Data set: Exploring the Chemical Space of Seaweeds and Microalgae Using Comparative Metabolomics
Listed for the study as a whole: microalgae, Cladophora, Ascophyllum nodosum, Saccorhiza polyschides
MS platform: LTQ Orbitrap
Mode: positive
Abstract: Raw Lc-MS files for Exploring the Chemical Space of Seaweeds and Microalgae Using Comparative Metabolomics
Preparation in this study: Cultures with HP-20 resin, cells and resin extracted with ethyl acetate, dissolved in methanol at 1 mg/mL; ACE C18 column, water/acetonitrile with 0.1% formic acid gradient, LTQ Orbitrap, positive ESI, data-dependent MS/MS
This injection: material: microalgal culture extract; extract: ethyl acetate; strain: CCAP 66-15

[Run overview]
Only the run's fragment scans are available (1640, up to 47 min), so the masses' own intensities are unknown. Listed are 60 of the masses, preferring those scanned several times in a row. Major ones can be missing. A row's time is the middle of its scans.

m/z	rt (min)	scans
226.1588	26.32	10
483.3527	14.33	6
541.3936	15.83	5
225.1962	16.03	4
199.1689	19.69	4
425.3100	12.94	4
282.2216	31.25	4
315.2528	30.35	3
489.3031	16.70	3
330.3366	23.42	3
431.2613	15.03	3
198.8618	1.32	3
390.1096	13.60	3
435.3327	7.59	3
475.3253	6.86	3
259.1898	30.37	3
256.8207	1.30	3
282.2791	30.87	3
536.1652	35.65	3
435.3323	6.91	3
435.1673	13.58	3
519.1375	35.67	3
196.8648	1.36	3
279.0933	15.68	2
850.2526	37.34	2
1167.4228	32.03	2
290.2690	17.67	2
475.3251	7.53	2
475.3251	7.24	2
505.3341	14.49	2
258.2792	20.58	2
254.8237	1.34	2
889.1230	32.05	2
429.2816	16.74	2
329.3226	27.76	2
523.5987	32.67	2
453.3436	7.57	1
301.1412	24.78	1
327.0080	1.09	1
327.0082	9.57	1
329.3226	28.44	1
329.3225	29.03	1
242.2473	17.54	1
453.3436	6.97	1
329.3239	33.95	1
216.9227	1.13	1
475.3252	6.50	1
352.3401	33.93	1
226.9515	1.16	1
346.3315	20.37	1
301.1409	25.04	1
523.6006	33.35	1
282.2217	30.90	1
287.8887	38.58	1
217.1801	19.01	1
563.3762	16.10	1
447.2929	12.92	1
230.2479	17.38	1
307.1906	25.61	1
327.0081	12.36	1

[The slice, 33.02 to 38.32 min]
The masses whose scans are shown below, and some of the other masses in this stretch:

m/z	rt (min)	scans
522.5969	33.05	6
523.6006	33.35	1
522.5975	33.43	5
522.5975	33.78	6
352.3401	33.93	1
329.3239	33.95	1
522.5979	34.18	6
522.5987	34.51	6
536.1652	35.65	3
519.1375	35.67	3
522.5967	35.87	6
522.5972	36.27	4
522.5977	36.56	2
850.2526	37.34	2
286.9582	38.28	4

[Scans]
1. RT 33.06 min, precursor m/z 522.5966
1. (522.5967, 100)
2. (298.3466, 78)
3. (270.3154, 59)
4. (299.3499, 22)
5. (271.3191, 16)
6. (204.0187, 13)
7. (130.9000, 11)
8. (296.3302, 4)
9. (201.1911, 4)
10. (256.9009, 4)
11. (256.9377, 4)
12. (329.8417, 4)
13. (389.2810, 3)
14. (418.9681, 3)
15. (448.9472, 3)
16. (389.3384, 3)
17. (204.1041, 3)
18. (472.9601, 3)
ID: Ranked ion formulas (unconfirmed): C36H76N+, score 0.24.

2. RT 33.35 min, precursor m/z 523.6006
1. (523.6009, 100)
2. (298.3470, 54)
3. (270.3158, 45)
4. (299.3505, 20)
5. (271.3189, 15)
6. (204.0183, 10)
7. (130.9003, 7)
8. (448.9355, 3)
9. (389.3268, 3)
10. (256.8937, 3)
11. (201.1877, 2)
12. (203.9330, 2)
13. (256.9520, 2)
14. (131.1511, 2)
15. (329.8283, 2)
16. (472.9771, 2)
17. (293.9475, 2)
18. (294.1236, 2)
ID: Tentatively hexadecyl-dimethyl-octadecylazanium, CCCCCCCCCCCCCCCCCC[N+](C)(C)CCCCCCCCCCCCCCCC or a related isomer (C36H76N, [M]+). Likely class: Organonitrogen compounds. What was isolated is the M+1 isotope of that ion.

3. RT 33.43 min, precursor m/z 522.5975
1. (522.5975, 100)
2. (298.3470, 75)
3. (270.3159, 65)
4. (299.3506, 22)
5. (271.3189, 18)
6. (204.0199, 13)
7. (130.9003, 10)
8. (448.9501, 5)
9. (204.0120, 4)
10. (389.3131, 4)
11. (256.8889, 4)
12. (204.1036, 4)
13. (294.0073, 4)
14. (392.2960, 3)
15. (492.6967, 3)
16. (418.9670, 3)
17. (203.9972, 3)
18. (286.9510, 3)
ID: Tentative composition C36H76N+. This spectrum alone may not be enough to confirm it.
Peaks: 270.3159: C18H40N+; 298.3470: C20H44N+; 522.5975: C36H76N+ (precursor)

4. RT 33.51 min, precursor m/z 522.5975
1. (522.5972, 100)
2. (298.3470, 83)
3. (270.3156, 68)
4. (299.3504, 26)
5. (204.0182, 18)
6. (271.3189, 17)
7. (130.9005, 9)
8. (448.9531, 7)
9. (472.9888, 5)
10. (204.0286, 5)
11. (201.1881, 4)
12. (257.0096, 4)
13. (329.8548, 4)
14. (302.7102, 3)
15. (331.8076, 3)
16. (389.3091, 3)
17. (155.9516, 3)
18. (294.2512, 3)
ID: Tentative composition C36H76N+. This spectrum alone may not be enough to confirm it.
Peaks: 270.3156: C18H40N+; 298.3470: C20H44N+; 522.5972: C36H76N+ (precursor)

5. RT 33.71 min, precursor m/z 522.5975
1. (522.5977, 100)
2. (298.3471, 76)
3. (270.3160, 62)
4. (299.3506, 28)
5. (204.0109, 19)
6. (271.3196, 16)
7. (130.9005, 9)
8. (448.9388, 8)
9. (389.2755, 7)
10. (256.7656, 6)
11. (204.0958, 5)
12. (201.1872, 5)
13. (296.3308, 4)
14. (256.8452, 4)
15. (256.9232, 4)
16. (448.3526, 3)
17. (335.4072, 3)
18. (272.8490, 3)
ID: Tentative composition C36H76N+. This spectrum alone may not be enough to confirm it.
Peaks: 270.3160: C18H40N+; 296.3308: C20H42N+; 298.3471: C20H44N+; 522.5977: C36H76N+ (precursor)

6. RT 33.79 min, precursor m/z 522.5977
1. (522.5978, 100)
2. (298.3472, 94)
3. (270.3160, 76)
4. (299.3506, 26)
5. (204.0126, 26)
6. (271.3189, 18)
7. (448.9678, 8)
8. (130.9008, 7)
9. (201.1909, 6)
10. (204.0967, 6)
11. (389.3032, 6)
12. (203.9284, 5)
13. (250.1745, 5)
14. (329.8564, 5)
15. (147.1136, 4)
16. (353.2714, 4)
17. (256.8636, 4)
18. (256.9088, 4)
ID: Tentative composition C36H76N+. This spectrum alone may not be enough to confirm it.
Peaks: 270.3160: C18H40N+; 298.3472: C20H44N+; 522.5978: C36H76N+ (precursor)

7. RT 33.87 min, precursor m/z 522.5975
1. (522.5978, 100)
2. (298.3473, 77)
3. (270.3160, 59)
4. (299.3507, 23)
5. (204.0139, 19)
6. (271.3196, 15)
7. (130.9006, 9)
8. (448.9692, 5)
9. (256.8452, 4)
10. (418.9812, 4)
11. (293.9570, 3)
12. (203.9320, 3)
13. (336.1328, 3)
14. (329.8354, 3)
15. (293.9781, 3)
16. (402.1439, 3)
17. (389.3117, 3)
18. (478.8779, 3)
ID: Tentative composition C36H76N+. This spectrum alone may not be enough to confirm it.
Peaks: 270.3160: C18H40N+; 298.3473: C20H44N+; 522.5978: C36H76N+ (precursor)

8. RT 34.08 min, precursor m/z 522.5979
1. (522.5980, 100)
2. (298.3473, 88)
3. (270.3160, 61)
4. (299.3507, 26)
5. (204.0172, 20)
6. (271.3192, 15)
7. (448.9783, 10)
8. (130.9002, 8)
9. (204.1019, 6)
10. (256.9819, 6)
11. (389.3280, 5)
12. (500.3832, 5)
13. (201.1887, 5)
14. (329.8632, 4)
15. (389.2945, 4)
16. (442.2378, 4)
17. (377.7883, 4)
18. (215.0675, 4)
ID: Ranked ion formulas (unconfirmed): C36H76N+, score 0.21.

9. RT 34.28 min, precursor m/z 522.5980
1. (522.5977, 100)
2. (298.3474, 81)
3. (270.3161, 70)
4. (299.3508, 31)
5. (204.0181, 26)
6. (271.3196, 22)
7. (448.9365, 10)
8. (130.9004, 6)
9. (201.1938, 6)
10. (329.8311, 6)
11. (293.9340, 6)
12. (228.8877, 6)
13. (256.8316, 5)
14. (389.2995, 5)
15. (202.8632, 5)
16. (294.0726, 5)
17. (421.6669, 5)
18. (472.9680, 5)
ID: Tentative composition C36H76N+. This spectrum alone may not be enough to confirm it.
Peaks: 270.3161: C18H40N+; 298.3474: C20H44N+; 522.5977: C36H76N+ (precursor)

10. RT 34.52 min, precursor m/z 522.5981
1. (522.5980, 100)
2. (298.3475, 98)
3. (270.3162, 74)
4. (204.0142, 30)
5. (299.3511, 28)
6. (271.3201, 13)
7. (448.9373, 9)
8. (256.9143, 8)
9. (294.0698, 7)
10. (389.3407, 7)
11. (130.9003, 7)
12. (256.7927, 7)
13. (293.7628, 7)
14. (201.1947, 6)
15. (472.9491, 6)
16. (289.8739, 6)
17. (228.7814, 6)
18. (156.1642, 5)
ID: Tentative composition C36H76N+. This spectrum alone may not be enough to confirm it.
Peaks: 270.3162: C18H40N+; 298.3475: C20H44N+; 522.5980: C36H76N+ (precursor)

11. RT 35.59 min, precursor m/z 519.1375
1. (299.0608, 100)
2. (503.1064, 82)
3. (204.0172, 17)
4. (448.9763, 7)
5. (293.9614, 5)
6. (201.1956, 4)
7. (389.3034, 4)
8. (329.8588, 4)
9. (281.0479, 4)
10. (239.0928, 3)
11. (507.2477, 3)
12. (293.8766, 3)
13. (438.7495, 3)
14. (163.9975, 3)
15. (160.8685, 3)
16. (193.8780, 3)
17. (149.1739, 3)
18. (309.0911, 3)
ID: Reads as siloxane background ion.

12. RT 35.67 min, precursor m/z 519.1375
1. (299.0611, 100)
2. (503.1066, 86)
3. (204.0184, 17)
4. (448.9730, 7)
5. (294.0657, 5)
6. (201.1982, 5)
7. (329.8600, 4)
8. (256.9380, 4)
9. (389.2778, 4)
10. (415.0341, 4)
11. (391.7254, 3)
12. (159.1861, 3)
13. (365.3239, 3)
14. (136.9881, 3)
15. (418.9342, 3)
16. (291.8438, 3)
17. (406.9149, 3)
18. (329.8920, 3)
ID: Reads as siloxane background ion.

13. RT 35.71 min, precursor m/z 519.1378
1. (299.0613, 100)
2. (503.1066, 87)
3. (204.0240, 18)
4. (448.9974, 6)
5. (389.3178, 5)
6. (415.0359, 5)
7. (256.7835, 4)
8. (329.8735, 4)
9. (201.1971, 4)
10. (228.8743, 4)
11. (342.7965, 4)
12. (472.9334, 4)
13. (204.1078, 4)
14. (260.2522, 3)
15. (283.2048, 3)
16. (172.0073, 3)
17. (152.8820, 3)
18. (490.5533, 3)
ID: Reads as siloxane background ion.

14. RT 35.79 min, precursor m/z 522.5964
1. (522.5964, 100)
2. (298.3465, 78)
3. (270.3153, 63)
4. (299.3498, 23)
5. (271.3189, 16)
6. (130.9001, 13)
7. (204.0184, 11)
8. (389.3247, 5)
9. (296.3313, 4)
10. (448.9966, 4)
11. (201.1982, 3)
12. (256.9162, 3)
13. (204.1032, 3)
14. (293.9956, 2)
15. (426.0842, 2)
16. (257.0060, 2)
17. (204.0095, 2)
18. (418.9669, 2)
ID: Ranked ion formulas (unconfirmed): C36H76N+, score 0.35.

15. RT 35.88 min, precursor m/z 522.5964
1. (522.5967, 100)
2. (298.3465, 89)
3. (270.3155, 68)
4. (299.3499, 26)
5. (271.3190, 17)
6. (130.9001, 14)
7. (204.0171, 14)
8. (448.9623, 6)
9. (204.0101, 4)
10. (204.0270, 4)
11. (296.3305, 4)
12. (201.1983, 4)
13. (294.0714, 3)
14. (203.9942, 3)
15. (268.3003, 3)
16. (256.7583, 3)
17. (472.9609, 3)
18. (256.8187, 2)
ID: Ranked ion formulas (unconfirmed): C36H76N+, score 0.33.

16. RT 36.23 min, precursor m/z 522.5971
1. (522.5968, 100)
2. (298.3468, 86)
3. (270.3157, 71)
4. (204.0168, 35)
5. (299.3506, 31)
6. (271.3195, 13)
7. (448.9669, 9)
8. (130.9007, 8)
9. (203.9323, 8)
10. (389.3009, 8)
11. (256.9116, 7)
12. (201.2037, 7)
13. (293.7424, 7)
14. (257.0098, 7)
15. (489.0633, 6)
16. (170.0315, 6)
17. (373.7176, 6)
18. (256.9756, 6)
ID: Tentative composition C36H76N+. This spectrum alone may not be enough to confirm it.
Peaks: 270.3157: C18H40N+; 298.3468: C20H44N+; 522.5968: C36H76N+ (precursor)

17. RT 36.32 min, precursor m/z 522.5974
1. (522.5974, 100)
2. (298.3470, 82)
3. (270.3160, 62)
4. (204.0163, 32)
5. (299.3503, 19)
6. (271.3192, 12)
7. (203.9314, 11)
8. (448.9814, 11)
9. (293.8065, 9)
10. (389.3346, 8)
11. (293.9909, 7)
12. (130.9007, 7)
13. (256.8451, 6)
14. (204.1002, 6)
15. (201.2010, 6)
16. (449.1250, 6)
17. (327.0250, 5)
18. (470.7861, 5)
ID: Tentative composition C36H76N+. This spectrum alone may not be enough to confirm it.
Peaks: 270.3160: C18H40N+; 298.3470: C20H44N+; 522.5974: C36H76N+ (precursor)

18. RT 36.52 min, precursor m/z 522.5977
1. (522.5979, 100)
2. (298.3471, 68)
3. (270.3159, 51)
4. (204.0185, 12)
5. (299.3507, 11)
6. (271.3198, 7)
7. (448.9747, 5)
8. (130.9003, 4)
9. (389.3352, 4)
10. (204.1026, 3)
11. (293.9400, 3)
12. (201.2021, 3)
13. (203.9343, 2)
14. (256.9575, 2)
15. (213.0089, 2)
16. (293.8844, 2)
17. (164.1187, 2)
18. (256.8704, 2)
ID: Tentative composition C36H76N+. This spectrum alone may not be enough to confirm it.
Peaks: 270.3159: C18H40N+; 298.3471: C20H44N+; 522.5979: C36H76N+ (precursor)

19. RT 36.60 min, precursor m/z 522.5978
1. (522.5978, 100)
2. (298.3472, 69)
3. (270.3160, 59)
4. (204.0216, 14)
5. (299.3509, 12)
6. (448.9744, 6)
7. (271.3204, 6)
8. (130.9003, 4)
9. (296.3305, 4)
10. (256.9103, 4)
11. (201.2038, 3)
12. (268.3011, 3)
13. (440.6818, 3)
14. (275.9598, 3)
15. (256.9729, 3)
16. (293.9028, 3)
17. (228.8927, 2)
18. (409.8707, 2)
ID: Tentative composition C36H76N+. This spectrum alone may not be enough to confirm it.
Peaks: 270.3160: C18H40N+; 296.3305: C20H42N+; 298.3472: C20H44N+; 522.5978: C36H76N+ (precursor)

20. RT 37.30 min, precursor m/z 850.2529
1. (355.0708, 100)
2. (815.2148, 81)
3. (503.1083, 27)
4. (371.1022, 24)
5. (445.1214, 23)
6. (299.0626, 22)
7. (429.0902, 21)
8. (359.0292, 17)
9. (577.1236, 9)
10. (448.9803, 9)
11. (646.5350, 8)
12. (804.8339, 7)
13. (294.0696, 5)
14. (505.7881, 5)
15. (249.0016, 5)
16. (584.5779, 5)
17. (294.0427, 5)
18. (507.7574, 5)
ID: Reads as siloxane background ion.

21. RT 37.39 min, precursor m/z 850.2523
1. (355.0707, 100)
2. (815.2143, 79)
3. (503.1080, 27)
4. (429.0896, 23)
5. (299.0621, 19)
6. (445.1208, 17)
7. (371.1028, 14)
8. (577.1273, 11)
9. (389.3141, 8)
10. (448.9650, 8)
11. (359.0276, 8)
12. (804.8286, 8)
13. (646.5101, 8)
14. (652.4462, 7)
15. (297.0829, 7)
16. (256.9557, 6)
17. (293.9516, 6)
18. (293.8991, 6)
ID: Reads as siloxane background ion.

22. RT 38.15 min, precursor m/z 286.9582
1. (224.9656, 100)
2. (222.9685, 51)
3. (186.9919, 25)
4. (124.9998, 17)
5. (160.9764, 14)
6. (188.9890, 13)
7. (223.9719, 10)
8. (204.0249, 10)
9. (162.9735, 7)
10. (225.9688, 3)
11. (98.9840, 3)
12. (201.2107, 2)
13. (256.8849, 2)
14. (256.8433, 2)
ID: Tentative composition C6H13Cl3O4P+. What was isolated is the M+2 isotope of that ion.

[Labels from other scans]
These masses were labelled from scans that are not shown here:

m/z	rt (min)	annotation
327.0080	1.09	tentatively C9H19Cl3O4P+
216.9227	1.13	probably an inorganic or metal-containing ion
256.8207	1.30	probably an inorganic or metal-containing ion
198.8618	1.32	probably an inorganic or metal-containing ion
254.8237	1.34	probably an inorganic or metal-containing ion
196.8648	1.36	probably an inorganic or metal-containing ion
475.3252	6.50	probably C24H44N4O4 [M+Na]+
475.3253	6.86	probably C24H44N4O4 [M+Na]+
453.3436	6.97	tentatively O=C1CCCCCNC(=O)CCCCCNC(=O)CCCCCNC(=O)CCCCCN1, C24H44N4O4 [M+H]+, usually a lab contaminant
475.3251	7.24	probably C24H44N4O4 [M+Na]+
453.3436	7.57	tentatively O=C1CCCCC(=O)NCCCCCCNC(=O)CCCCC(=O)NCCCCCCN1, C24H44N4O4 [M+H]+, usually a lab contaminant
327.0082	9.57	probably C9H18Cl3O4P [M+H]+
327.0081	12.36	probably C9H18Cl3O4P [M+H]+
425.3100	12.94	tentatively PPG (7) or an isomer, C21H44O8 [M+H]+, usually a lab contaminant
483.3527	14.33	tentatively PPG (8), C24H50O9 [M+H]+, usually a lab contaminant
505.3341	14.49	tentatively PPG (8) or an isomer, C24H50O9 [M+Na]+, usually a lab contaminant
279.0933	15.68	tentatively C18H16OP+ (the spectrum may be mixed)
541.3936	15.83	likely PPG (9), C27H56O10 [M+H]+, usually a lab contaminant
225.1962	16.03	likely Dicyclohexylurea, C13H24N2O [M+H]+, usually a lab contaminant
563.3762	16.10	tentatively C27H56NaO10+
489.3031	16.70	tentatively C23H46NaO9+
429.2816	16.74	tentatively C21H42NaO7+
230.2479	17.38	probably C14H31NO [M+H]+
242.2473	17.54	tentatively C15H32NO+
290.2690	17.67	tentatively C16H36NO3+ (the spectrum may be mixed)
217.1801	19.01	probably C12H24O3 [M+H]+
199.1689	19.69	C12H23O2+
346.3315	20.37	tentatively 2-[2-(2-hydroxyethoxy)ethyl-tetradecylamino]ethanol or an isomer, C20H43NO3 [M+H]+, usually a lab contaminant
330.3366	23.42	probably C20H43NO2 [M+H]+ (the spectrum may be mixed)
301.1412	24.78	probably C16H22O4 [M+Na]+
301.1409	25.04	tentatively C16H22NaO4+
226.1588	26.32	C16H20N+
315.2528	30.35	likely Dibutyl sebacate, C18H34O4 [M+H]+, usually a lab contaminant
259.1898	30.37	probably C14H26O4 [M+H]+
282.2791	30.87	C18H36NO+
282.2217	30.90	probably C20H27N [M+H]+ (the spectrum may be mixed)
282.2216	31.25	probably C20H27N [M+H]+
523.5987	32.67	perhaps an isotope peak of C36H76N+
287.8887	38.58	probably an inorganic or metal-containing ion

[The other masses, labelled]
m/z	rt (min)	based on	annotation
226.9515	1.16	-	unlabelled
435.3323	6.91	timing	probably [M+H-H2O]+ of the molecule that gives 453.3436 (tentatively O=C1CCCCCNC(=O)CCCCCNC(=O)CCCCCNC(=O)CCCCCN1), usually a lab contaminant
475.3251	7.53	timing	probably [M+Na]+ of the molecule that gives 453.3436 (tentatively O=C1CCCCC(=O)NCCCCCCNC(=O)CCCCC(=O)NCCCCCCN1), usually a lab contaminant
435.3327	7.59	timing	probably [M+H-H2O]+ of the molecule that gives 453.3436 (tentatively O=C1CCCCC(=O)NCCCCCCNC(=O)CCCCC(=O)NCCCCCCN1), usually a lab contaminant
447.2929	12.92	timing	probably [M+Na]+ of the molecule that gives 425.3100 (tentatively PPG (7) or an isomer), usually a lab contaminant
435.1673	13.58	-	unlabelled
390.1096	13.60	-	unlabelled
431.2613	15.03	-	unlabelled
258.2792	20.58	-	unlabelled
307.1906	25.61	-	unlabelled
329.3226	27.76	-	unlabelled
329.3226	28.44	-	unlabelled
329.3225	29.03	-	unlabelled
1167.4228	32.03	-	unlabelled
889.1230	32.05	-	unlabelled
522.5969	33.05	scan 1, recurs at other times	unlabelled (perhaps background, or a peak's tail)
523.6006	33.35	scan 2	perhaps an isotope peak of C36H76N+
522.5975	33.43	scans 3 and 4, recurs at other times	tentatively C36H76N+ (perhaps background, or a peak's tail)
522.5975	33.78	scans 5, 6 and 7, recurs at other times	tentatively C36H76N+ (perhaps background, or a peak's tail)
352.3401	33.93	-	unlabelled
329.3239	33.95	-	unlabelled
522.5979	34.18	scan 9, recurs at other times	tentatively C36H76N+ (perhaps background, or a peak's tail)
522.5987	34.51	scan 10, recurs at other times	tentatively C36H76N+ (perhaps background, or a peak's tail)
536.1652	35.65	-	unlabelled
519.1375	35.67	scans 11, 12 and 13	probably a siloxane background ion
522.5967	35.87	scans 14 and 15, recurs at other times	unlabelled (perhaps background, or a peak's tail)
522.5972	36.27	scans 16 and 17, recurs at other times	tentatively C36H76N+ (perhaps background, or a peak's tail)
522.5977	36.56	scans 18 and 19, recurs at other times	tentatively C36H76N+ (perhaps background, or a peak's tail)
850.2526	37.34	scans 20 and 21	probably a siloxane background ion
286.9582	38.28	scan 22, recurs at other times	perhaps an isotope peak of C6H13Cl3O4P+ (perhaps background, or a peak's tail)

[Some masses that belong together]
- At 6.97 min, 2 masses probably come from one molecule, tentatively O=C1CCCCCNC(=O)CCCCCNC(=O)CCCCCNC(=O)CCCCCN1 (C24H44N4O4), usually a lab contaminant: 453.3436 [M+H]+ and 435.3323 [M+H-H2O]+.
- At 7.57 min, 3 masses probably come from one molecule, tentatively O=C1CCCCC(=O)NCCCCCCNC(=O)CCCCC(=O)NCCCCCCN1 (C24H44N4O4), usually a lab contaminant: 453.3436 [M+H]+, 475.3251 [M+Na]+ and 435.3327 [M+H-H2O]+.
- At 12.94 min, 2 masses probably come from one molecule, tentatively PPG (7) or an isomer (C21H44O8), usually a lab contaminant: 425.3100 [M+H]+ and 447.2929 [M+Na]+.